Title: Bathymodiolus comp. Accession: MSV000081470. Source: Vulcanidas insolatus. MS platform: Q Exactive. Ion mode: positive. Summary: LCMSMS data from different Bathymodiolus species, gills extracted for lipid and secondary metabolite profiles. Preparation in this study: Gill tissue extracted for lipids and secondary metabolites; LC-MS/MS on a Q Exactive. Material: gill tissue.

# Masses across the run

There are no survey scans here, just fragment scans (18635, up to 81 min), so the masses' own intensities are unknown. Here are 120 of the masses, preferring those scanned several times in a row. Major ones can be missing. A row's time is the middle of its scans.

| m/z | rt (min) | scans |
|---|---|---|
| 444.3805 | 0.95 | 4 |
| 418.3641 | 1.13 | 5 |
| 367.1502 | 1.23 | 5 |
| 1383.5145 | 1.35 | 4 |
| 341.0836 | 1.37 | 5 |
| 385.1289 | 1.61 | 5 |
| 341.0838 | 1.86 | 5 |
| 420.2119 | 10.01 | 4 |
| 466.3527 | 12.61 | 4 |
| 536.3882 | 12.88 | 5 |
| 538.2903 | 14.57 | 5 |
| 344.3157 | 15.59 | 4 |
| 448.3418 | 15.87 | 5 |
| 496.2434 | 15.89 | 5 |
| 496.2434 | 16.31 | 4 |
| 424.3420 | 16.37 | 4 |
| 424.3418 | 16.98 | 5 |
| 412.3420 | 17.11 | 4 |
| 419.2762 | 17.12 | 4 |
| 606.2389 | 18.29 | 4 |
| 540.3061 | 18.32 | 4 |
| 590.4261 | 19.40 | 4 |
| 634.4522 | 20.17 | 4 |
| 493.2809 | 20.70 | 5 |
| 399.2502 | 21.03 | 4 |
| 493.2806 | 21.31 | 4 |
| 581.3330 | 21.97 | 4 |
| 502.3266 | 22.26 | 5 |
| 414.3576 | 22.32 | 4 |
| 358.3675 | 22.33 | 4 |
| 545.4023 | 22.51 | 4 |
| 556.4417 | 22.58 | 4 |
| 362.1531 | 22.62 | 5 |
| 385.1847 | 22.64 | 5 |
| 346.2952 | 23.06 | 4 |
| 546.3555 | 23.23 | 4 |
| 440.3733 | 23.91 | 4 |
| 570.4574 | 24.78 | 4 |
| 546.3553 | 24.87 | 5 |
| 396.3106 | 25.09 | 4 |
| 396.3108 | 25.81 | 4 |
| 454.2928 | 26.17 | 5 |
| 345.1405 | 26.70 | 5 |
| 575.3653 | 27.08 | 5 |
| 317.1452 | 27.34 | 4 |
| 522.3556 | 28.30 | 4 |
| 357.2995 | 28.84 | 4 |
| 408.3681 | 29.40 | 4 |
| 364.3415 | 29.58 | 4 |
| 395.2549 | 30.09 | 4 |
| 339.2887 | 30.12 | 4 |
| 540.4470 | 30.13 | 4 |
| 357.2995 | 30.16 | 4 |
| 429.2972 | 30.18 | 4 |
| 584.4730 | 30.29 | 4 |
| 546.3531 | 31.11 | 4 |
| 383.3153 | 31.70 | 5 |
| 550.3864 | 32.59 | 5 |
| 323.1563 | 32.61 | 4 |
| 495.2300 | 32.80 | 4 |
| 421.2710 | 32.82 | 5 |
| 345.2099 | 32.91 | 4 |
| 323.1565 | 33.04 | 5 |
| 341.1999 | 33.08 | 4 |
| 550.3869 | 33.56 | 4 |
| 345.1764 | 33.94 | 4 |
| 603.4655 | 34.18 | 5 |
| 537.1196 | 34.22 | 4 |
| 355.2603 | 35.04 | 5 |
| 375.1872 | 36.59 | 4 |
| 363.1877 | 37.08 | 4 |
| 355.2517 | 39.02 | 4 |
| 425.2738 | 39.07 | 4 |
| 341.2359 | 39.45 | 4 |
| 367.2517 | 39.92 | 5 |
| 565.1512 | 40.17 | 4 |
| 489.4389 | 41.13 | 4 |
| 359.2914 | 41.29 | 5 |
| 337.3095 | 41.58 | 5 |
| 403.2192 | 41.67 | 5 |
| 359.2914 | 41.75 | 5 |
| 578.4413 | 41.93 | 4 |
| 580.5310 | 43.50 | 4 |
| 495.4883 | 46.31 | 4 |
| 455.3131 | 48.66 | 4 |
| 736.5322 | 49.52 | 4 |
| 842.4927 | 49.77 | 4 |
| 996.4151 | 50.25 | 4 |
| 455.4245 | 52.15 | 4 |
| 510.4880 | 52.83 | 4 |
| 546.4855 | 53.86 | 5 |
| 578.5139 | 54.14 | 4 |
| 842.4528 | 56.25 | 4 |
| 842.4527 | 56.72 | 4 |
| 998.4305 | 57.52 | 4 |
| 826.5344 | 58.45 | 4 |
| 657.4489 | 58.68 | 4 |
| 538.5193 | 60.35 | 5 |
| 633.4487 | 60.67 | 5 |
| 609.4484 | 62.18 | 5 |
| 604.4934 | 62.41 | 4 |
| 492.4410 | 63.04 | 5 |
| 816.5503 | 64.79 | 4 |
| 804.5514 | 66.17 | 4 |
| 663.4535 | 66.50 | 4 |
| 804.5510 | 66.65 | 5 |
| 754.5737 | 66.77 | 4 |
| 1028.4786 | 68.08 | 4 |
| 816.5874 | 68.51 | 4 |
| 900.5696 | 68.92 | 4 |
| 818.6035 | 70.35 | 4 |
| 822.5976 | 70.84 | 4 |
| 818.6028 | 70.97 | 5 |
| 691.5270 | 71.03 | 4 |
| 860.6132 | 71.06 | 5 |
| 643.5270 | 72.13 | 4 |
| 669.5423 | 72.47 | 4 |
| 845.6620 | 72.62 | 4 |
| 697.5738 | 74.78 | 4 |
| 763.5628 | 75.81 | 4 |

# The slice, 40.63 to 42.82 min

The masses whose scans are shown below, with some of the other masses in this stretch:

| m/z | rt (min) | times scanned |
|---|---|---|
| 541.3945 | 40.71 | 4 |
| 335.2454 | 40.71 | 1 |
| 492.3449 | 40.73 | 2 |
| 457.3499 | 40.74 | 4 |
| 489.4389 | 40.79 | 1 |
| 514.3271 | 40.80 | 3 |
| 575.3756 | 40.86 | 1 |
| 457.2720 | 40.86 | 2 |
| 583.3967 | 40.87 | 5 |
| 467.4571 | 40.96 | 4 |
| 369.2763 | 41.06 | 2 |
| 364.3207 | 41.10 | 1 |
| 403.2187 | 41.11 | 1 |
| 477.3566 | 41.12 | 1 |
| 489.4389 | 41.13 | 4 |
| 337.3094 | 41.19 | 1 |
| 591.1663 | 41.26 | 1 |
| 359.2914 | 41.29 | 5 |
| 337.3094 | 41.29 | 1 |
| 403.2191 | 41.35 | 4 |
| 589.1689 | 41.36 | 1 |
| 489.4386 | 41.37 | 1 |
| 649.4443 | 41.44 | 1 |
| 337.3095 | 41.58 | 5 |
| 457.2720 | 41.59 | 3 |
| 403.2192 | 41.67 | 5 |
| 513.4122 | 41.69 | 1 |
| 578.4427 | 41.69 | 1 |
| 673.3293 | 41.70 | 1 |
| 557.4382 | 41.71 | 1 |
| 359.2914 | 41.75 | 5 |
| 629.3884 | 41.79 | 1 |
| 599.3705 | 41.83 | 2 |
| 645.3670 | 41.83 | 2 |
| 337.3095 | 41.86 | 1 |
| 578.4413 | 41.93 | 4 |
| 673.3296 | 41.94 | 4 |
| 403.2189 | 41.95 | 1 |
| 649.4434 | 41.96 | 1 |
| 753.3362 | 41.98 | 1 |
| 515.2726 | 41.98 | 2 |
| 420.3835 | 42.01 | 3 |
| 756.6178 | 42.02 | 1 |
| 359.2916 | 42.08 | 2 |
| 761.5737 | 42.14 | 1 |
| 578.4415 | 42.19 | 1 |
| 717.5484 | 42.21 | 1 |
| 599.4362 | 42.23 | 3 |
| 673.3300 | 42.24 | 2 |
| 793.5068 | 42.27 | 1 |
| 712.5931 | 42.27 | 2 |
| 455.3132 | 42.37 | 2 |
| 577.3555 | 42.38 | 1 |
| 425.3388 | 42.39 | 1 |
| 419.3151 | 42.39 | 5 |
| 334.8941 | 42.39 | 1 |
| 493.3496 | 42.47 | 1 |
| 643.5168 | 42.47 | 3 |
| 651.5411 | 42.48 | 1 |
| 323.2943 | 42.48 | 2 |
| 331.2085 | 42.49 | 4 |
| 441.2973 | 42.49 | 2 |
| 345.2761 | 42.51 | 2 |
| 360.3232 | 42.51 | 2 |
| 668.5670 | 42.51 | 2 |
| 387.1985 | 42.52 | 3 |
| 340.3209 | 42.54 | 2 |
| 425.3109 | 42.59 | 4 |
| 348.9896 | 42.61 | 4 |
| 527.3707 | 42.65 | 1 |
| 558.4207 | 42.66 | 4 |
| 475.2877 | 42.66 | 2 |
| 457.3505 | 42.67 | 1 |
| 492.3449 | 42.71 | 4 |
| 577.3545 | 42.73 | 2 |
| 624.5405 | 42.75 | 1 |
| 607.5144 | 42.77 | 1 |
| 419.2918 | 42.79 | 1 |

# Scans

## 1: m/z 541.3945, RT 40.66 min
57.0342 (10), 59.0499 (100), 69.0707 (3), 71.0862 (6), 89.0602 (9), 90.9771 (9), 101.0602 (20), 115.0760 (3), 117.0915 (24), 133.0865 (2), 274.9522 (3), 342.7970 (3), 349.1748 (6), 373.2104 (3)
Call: Tentatively PPG (9), CC(O)COC(C)COC(C)COC(C)COC(C)COC(C)COC(C)COC(C)COC(C)CO (C27H56O10, [M+H]+). (p = 0.62). Class: Organooxygen compounds.
Ranked candidates for C27H56O10 [M+H]+:
PPG (9), CC(O)COC(C)COC(C)COC(C)COC(C)COC(C)COC(C)COC(C)COC(C)CO, p=0.62
none of these, p=0.38
Fragment ions:
57.0342 C3H5O+
59.0499 C3H7O+
71.0862 C5H11+
89.0602 C4H9O2+
101.0602 C5H9O2+
117.0915 C6H13O2+

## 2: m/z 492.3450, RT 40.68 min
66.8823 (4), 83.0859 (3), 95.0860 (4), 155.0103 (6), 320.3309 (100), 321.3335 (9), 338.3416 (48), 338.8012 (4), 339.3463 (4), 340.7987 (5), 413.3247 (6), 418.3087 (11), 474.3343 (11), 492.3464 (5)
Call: The ion is C25H51NO6P+.

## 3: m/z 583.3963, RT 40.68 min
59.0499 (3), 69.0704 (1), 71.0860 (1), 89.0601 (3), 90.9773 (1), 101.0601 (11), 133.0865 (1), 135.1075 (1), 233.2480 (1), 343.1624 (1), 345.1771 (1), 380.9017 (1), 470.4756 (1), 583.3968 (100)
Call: Tentative formulas, best first: C29H60O9P+, score 0.52. The first would be C29H59O9P as [M+H]+. Under C29H60O9P+: peaks explained: 133.0865 C6H13O3+, 101.0601 C5H9O2+, 89.0601 C4H9O2+, 71.0860 C5H11+, 69.0704 C5H9+, 59.0499 C3H7O+. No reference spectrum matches.

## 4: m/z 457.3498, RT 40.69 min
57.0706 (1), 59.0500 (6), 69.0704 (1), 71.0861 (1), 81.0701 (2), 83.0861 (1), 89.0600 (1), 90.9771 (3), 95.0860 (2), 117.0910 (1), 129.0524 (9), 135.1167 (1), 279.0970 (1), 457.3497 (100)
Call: Fragments with one fitting formula: 117.0910 C6H13O2+, 95.0860 C7H11+, 89.0600 C4H9O2+, 83.0861 C6H11+, 81.0701 C6H9+, 71.0861 C5H11+, 69.0704 C5H9+, 57.0706 C4H9+. No confident formula. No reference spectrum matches.

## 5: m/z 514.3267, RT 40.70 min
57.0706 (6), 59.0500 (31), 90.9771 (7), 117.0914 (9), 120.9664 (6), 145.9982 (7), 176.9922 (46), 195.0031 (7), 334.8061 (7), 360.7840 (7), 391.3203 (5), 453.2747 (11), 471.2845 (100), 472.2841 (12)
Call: The ion is C25H50NNaO6P+.

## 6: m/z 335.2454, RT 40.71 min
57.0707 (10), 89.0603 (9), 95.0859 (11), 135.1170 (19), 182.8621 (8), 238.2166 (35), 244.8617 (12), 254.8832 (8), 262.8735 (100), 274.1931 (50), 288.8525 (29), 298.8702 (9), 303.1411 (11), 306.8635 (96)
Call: Fragments with one fitting formula: 135.1170 C10H15+, 95.0859 C7H11+, 89.0603 C4H9O2+. No confident formula. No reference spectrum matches.

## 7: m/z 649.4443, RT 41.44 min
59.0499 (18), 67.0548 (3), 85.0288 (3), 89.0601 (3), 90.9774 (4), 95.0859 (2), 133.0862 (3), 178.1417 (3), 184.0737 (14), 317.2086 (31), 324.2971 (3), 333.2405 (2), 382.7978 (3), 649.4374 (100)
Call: Fragments with one fitting formula: 133.0862 C6H13O3+, 95.0859 C7H11+, 89.0601 C4H9O2+, 85.0288 C4H5O2+, 67.0548 C5H7+, 59.0499 C3H7O+. No confident formula. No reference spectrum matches.

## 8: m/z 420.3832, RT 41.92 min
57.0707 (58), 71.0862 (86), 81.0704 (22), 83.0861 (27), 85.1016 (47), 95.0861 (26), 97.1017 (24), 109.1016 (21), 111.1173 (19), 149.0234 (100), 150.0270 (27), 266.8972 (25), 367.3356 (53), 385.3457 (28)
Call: Likely formula C27H46O2 ([M+NH4]+, ion C27H50NO2+). (p = 0.76).
Ranked candidates for C27H46O2 [M+NH4]+:
21-phenyl heneicosanoic acid, O=C(O)CCCCCCCCCCCCCCCCCCCCc1ccccc1, p=0.09
CC(C)CCCC(C)C1CCC2C3CC4OC45CC(O)CCC5(C)C3CCC12C, p=0.03
none of these, p=0.88
Fragment ions:
57.0707 C4H9+
71.0862 C5H11+
81.0704 C6H9+
83.0861 C6H11+
85.1016 C6H13+
95.0861 C7H11+
97.1017 C7H13+
109.1016 C8H13+
111.1173 C8H15+

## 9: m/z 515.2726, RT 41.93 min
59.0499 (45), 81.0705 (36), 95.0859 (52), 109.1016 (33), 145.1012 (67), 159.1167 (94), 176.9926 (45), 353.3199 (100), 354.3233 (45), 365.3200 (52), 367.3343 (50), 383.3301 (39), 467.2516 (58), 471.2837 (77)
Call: Precursor loses CO2 to 471.2837. Fragments with one fitting formula: 145.1012 C11H13+, 109.1016 C8H13+, 95.0859 C7H11+, 81.0705 C6H9+, 59.0499 C3H7O+. No confident formula. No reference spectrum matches.

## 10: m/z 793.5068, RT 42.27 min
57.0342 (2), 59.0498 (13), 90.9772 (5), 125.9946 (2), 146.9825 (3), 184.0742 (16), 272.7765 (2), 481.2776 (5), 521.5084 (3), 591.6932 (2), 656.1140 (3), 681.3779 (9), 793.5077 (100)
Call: Fragments with one fitting formula: 59.0498 C3H7O+, 57.0342 C3H5O+. No confident formula. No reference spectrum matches.

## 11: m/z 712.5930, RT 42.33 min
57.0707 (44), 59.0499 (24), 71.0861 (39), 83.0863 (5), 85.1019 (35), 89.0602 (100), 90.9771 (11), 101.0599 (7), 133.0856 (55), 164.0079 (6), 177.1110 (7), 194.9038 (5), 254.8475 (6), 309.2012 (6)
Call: Likely formula C38H78O10 ([M+NH4]+, ion C38H82NO10+). (p = 0.95). Class: Organooxygen compounds.
Ranked candidates for C38H78O10 [M+NH4]+:
CCCCCCCCCCCCCCCCCCCCOCCOCCOCCOCCOCCOCCOCCOCCOCCO (in silico), p=0.14
CCCCCCCCCCCCCCCCCCOCCOCCOCCOCCOCCOCCOCCOCCOCCOCC, p=0.05
CCCCCCCCCCCCCCCCCCOCC(C)OCC(C)OCCOCCOCCOCCOCCOCCOCCO (in silico), p=0.03
none of these, p=0.78
Fragment ions:
57.0707 C4H9+
59.0499 C3H7O+
71.0861 C5H11+
83.0863 C6H11+
85.1019 C6H13+
101.0599 C5H9O2+

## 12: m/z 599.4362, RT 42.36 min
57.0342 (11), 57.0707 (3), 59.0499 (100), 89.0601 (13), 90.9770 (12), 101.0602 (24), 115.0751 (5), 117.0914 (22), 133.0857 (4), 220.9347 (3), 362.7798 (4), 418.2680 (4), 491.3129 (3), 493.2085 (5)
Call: [M+H]+ of C30H62O11; a weak lead is CC(O)COC(C)COC(C)COC(C)COC(C)COCC(C)OCC(C)OCC(C)OCC(C)OCC(C)O or something close to it. (p = 0.52). Class: Organooxygen compounds.
Fragment ions:
57.0342 C3H5O+
59.0499 C3H7O+
89.0601 C4H9O2+
101.0602 C5H9O2+
115.0751 C6H11O2+
117.0914 C6H13O2+

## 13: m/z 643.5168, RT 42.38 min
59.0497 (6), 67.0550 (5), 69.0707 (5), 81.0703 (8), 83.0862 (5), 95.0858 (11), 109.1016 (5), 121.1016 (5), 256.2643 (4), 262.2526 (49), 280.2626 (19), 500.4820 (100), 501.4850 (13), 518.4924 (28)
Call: The ion is C36H72N2O5P+.

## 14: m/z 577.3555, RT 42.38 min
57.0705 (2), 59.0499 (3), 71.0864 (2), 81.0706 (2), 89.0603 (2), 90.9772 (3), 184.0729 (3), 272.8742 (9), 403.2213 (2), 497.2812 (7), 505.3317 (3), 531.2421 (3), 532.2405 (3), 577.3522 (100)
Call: Fragments with one fitting formula: 89.0603 C4H9O2+, 81.0706 C6H9+, 57.0705 C4H9+. No confident formula. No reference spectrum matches.

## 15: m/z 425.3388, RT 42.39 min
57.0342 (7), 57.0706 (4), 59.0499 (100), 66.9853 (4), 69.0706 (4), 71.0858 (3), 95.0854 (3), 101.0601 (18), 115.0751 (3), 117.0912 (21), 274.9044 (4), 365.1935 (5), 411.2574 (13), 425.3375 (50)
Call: Fragments with one fitting formula: 117.0912 C6H13O2+, 101.0601 C5H9O2+. No confident formula. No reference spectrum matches.

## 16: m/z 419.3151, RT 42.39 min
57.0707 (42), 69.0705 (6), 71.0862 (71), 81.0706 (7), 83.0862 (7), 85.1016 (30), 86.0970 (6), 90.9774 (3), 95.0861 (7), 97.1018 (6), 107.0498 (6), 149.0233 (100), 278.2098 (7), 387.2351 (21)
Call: Fragments with one fitting formula: 149.0233 C8H5O3+, 107.0498 C7H7O+, 97.1018 C7H13+, 95.0861 C7H11+, 86.0970 C5H12N+, 85.1016 C6H13+, 83.0862 C6H11+, 81.0706 C6H9+, 71.0862 C5H11+, 69.0705 C5H9+. No confident formula. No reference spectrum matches.

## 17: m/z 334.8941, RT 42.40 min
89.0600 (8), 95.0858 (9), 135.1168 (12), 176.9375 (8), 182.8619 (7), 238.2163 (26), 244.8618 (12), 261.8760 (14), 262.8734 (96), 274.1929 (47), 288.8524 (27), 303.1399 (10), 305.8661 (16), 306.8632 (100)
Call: Precursor loses C2H4 to 306.8632, C2H6O to 288.8524. Fragments with one fitting formula: 95.0858 C7H11+, 89.0600 C4H9O2+. No confident formula. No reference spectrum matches.

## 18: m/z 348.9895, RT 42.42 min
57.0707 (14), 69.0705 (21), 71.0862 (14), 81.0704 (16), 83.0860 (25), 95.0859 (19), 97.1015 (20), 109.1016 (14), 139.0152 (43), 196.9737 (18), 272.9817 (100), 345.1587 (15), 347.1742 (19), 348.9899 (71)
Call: Likely formula C9H18Cl3O4P ([M+Na]+, ion C9H18Cl3NaO4P+).

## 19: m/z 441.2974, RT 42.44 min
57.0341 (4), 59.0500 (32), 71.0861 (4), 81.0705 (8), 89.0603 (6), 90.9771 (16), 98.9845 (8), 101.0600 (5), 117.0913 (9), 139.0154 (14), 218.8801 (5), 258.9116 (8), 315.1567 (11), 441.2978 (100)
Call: [M+Na]+ of C26H42O4; a weak lead is Diisononyl phthalate, CC(C)CCCCCCOC(=O)c1ccccc1C(=O)OCCCCCCC(C)C or something close to it. (p = 0.55).
Fragment ions:
57.0341 C3H5O+
59.0500 C3H7O+
71.0861 C5H11+
81.0705 C6H9+
101.0600 C5H9O2+
117.0913 C6H13O2+
315.1567 C17H24NaO4+
441.2978 precursor

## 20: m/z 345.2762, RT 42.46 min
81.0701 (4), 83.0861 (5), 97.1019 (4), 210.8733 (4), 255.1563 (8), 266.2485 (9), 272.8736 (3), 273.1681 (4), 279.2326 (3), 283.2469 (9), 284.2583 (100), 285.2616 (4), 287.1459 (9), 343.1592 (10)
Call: The ion is C21H38NaO2+. This ion alone may not settle the call.

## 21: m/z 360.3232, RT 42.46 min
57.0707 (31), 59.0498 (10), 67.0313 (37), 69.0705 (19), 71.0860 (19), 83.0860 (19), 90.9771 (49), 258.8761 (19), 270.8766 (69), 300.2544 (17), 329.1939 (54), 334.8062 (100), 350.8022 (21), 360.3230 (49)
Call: The ion is C22H43NNaO+. This ion alone may not settle the call.

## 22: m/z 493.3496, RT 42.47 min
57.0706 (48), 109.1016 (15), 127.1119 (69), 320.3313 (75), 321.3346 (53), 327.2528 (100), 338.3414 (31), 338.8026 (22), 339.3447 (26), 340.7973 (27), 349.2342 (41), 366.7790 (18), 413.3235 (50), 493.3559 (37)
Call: The ion is C27H50NaO6+.

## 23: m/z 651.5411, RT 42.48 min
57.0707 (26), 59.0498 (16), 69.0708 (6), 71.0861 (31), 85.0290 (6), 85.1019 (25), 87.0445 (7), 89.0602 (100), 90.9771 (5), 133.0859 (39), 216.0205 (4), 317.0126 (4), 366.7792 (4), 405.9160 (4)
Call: Likely formula C36H74O9 ([M+H]+, ion C36H75O9+). (p = 0.81). Class: Organooxygen compounds.
Ranked candidates for C36H74O9 [M+H]+:
CCCCCCCCCCCCCCCCCCOCC(C)OCC(C)OCCOCCOCCOCCOCCOCCO (in silico), p=0.07
CCCCCCCCCCCCCCCCOCC(C)OCC(C)OCC(C)OCC(C)OCCOCCOCCOCCO (in silico), p=0.03
CCCCCCCCCCCCCCCCCOCC(C)OCC(C)OCC(C)OCCOCCOCCOCCOCCO (in silico), p=0.03
none of these, p=0.87
Fragment ions:
57.0707 C4H9+
59.0498 C3H7O+
69.0708 C5H9+
71.0861 C5H11+
85.0290 C4H5O2+
85.1019 C6H13+
87.0445 C4H7O2+

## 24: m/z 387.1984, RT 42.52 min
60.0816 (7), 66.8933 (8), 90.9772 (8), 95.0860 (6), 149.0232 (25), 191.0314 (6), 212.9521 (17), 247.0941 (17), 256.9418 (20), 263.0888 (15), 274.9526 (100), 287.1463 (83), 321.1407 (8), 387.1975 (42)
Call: Fragments with one fitting formula: 95.0860 C7H11+. No confident formula. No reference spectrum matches.

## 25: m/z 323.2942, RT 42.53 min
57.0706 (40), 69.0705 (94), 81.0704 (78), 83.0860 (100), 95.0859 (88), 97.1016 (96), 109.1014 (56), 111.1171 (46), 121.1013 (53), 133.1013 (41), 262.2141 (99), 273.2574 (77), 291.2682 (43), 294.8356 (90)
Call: Tentatively the lipid FA 20:2 methyl ester (C21H38O2, [M+H]+). (p = 0.56).
Fragment ions:
57.0706 C4H9+
69.0705 C5H9+
81.0704 C6H9+
83.0860 C6H11+
95.0859 C7H11+
97.1016 C7H13+
109.1014 C8H13+
111.1171 C8H15+
121.1013 C9H13+
133.1013 C10H13+
291.2682 C20H35O+ loss of CH4O

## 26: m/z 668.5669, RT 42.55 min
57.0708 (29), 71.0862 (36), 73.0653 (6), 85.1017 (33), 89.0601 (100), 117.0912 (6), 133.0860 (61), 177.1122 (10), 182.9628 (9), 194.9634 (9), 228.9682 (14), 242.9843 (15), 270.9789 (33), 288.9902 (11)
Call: Appears at about the same time as scan 23, and together they fit one molecule, C36H74O9, as [M+H]+ there and [M+NH4]+ here. So this ion is probably C36H78NO9+.
Fragment ions:
57.0708 C4H9+
71.0862 C5H11+
73.0653 C4H9O+
85.1017 C6H13+
117.0912 C6H13O2+

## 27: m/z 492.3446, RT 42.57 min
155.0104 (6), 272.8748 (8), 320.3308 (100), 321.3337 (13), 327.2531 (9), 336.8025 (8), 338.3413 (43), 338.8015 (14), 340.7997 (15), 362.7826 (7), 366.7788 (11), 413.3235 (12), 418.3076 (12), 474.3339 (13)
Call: The ion is C25H51NO6P+.

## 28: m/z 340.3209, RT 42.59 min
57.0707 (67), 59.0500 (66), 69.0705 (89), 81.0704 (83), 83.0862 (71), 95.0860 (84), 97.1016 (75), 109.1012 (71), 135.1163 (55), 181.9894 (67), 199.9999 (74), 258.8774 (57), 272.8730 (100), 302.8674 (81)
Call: Comes out with scan 25, and the two masses fit one molecule, C21H38O2, as [M+H]+ there and [M+NH4]+ here. The ion is then C21H42NO2+.
Fragment ions:
57.0707 C4H9+
59.0500 C3H7O+
69.0705 C5H9+
81.0704 C6H9+
83.0862 C6H11+
95.0860 C7H11+
97.1016 C7H13+
109.1012 C8H13+
135.1163 C10H15+

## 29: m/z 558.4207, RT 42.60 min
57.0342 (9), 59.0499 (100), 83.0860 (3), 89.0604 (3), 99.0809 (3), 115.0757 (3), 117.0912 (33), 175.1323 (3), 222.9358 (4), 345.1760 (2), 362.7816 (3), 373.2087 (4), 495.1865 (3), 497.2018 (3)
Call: Tentatively PPG (9), CC(O)COC(C)COC(C)COC(C)COC(C)COC(C)COC(C)COC(C)COC(C)CO (C27H56O10, [M+NH4]+). (p = 0.57). Class: Organooxygen compounds.
Ranked candidates for C27H56O10 [M+NH4]+:
PPG (9), CC(O)COC(C)COC(C)COC(C)COC(C)COC(C)COC(C)COC(C)COC(C)CO, p=0.57
none of these, p=0.43
Fragment ions:
57.0342 C3H5O+
59.0499 C3H7O+
117.0912 C6H13O2+

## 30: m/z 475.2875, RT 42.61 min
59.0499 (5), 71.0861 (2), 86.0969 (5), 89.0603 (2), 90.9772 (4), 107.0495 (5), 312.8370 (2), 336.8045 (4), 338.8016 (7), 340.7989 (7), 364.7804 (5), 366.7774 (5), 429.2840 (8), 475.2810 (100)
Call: Precursor loses CH2O2 to 429.2840. Fragments with one fitting formula: 107.0495 C7H7O+, 89.0603 C4H9O2+, 86.0969 C5H12N+, 71.0861 C5H11+, 59.0499 C3H7O+. No confident formula. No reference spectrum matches.

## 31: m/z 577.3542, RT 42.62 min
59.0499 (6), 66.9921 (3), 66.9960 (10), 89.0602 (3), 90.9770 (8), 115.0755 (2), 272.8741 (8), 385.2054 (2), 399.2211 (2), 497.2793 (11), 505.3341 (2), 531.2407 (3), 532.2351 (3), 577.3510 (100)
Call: Fragments with one fitting formula: 115.0755 C6H11O2+, 89.0602 C4H9O2+. No confident formula. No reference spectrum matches.

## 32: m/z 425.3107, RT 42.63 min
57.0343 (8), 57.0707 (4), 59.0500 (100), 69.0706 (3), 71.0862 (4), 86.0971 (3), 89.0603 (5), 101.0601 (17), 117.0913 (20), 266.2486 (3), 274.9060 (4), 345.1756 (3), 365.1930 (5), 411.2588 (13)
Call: [M+H]+ of C21H44O8; probably PPG (7), CC(O)COC(C)COC(C)COC(C)COC(C)COC(C)COC(C)CO or a near isomer. (p = 0.84). Class: Organooxygen compounds.
Ranked candidates for C21H44O8 [M+H]+:
PPG (7), CC(O)COC(C)COC(C)COC(C)COC(C)COC(C)COC(C)CO, p=0.33
CC(O)COCC(C)OCC(C)OCC(C)OCC(C)OCC(C)OCC(C)O, p=0.06
none of these, p=0.61
Fragment ions:
57.0343 C3H5O+
57.0707 C4H9+
59.0500 C3H7O+
89.0603 C4H9O2+
101.0601 C5H9O2+
117.0913 C6H13O2+

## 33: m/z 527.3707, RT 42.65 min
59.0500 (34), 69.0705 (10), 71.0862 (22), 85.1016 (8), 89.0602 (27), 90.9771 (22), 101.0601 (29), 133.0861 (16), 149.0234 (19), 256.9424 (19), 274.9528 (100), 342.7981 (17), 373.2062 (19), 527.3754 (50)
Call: Fragments with one fitting formula: 149.0234 C8H5O3+, 133.0861 C6H13O3+, 101.0601 C5H9O2+, 89.0602 C4H9O2+, 85.1016 C6H13+, 71.0862 C5H11+, 69.0705 C5H9+. No confident formula. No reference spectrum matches.

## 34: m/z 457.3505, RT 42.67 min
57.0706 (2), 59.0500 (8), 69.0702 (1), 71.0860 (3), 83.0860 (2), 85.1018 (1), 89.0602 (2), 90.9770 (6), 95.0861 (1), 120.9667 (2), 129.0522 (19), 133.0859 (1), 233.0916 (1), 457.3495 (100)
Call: Fragments with one fitting formula: 133.0859 C6H13O3+, 95.0861 C7H11+, 89.0602 C4H9O2+, 85.1018 C6H13+, 83.0860 C6H11+, 71.0860 C5H11+, 69.0702 C5H9+, 57.0706 C4H9+. No confident formula. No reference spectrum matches.

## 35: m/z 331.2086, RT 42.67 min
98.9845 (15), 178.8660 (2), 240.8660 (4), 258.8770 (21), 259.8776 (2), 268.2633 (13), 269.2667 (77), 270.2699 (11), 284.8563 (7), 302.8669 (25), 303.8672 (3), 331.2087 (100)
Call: Ion formula probably C15H32NaO6+. This ion alone may not settle the call. Much of the strong signal is not assigned to this ion.

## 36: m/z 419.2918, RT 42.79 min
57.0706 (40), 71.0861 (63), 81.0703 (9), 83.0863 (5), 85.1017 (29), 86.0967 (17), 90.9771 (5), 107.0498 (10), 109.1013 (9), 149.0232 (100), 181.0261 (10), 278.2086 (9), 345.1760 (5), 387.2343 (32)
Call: Fragments with one fitting formula: 109.1013 C8H13+, 107.0498 C7H7O+, 86.0967 C5H12N+, 85.1017 C6H13+, 83.0863 C6H11+, 81.0703 C6H9+, 71.0861 C5H11+, 57.0706 C4H9+. No confident formula. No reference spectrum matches.

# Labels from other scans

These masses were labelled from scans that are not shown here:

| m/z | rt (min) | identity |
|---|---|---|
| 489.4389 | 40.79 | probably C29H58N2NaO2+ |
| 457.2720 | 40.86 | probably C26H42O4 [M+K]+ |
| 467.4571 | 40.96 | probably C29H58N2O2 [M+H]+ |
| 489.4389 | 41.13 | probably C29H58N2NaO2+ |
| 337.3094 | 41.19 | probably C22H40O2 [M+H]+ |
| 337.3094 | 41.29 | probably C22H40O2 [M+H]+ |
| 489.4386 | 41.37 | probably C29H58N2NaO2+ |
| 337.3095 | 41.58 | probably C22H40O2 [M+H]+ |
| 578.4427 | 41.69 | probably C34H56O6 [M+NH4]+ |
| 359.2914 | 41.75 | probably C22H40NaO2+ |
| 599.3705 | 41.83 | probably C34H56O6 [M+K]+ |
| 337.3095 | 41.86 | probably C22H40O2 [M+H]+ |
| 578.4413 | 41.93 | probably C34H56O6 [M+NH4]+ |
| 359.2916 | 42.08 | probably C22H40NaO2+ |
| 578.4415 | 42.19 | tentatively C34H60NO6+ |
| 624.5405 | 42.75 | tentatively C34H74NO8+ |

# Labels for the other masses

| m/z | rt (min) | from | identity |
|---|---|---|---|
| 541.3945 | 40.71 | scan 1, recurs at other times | tentatively PPG (9), C27H56O10 [M+H]+, usually a lab contaminant (perhaps background, or a peak's tail) |
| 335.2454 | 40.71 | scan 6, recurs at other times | unknown (perhaps background, or a peak's tail) |
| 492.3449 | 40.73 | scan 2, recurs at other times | probably C25H51NO6P+ (perhaps background, or a peak's tail) |
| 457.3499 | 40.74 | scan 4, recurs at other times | unknown (perhaps background, or a peak's tail) |
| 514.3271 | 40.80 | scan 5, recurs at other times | probably C25H50NNaO6P+ (perhaps background, or a peak's tail) |
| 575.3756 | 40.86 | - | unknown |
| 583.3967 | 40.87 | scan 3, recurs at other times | unknown (perhaps background, or a peak's tail) |
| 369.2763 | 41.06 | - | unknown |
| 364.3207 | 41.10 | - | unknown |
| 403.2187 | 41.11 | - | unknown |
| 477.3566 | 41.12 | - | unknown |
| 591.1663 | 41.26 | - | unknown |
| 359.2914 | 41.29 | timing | probably [M+Na]+ of the molecule that gives 337.3094 (C22H40O2) |
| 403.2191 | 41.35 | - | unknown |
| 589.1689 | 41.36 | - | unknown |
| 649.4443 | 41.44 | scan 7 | unknown |
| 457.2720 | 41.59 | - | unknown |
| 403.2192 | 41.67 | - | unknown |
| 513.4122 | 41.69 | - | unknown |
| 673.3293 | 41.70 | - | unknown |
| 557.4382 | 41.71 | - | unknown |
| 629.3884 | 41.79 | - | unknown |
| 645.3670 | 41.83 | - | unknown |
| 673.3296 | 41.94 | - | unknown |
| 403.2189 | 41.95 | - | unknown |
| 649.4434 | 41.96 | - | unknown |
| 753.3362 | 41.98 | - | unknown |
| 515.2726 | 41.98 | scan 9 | unknown |
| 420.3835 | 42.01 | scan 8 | probably C27H46O2 [M+NH4]+ |
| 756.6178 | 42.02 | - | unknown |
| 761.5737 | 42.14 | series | probably a PEG-type polymer or detergent, one of a series 44.026 Da apart in neutral mass |
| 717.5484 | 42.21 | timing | probably [M+Na]+ of the molecule that gives 712.5931 (C38H78O10) |
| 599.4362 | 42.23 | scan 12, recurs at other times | tentatively CC(O)COC(C)COC(C)COC(C)COC(C)COCC(C)OCC(C)OCC(C)OCC(C)OCC(C)O or an isomer, C30H62O11 [M+H]+, usually a lab contaminant (perhaps background, or a peak's tail) |
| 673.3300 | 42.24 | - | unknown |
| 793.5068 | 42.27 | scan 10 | unknown |
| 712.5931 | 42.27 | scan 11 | probably C38H78O10 [M+NH4]+ |
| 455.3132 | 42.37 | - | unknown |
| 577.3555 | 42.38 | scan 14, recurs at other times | unknown (perhaps background, or a peak's tail) |
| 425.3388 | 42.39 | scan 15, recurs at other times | unknown (perhaps background, or a peak's tail) |
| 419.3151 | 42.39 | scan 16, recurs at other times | unknown (perhaps background, or a peak's tail) |
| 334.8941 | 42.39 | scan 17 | unknown |
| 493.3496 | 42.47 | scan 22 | probably C27H50NaO6+ |
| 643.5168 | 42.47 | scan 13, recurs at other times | probably C36H72N2O5P+ (perhaps background, or a peak's tail) |
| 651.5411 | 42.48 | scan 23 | probably C36H74O9 [M+H]+ |
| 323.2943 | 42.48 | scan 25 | tentatively FA 20:2 methyl ester, C21H38O2 [M+H]+ |
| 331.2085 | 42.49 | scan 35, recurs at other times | tentatively C15H32NaO6+ (the spectrum may be mixed) (perhaps background, or a peak's tail) |
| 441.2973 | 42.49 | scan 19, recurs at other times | tentatively Diisononyl phthalate or an isomer, C26H42O4 [M+Na]+, usually a lab contaminant (perhaps background, or a peak's tail) |
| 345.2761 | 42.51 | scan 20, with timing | probably [M+Na]+ of the molecule that gives 323.2943 (tentatively FA 20:2 methyl ester) |
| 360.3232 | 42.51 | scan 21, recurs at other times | probably C22H43NNaO+ (perhaps background, or a peak's tail) |
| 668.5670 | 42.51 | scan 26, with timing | probably [M+NH4]+ of the molecule that gives 651.5411 (C36H74O9) |
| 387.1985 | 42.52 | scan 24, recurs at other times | unknown (perhaps background, or a peak's tail) |
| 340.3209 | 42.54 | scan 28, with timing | probably [M+NH4]+ of the molecule that gives 323.2943 (tentatively FA 20:2 methyl ester) |
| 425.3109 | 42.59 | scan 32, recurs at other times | likely PPG (7) or an isomer, C21H44O8 [M+H]+, usually a lab contaminant (perhaps background, or a peak's tail) |
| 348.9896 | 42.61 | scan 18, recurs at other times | probably C9H18Cl3O4P [M+Na]+ (perhaps background, or a peak's tail) |
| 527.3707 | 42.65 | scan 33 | unknown |
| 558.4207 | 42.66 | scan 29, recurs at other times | tentatively PPG (9), C27H56O10 [M+NH4]+, usually a lab contaminant (perhaps background, or a peak's tail) |
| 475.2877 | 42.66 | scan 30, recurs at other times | unknown (perhaps background, or a peak's tail) |
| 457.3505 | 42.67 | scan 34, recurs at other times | unknown (perhaps background, or a peak's tail) |
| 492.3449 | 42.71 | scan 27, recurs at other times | probably C25H51NO6P+ (perhaps background, or a peak's tail) |
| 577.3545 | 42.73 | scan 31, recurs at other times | unknown (perhaps background, or a peak's tail) |
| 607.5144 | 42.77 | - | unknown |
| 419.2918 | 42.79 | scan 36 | unknown |

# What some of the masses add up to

- At 41.29 min, 2 masses probably come from one molecule, C22H40O2: 337.3094 [M+H]+ and 359.2914 [M+Na]+.
- At 42.27 min, 2 masses probably come from one molecule, C38H78O10: 712.5931 [M+NH4]+ and 717.5484 [M+Na]+.
- At 42.48 min, 2 masses probably come from one molecule, C36H74O9: 651.5411 [M+H]+ and 668.5670 [M+NH4]+.
- At 42.48 min, 3 masses probably come from one molecule, tentatively FA 20:2 methyl ester (C21H38O2): 323.2943 [M+H]+, 345.2761 [M+Na]+ and 340.3209 [M+NH4]+.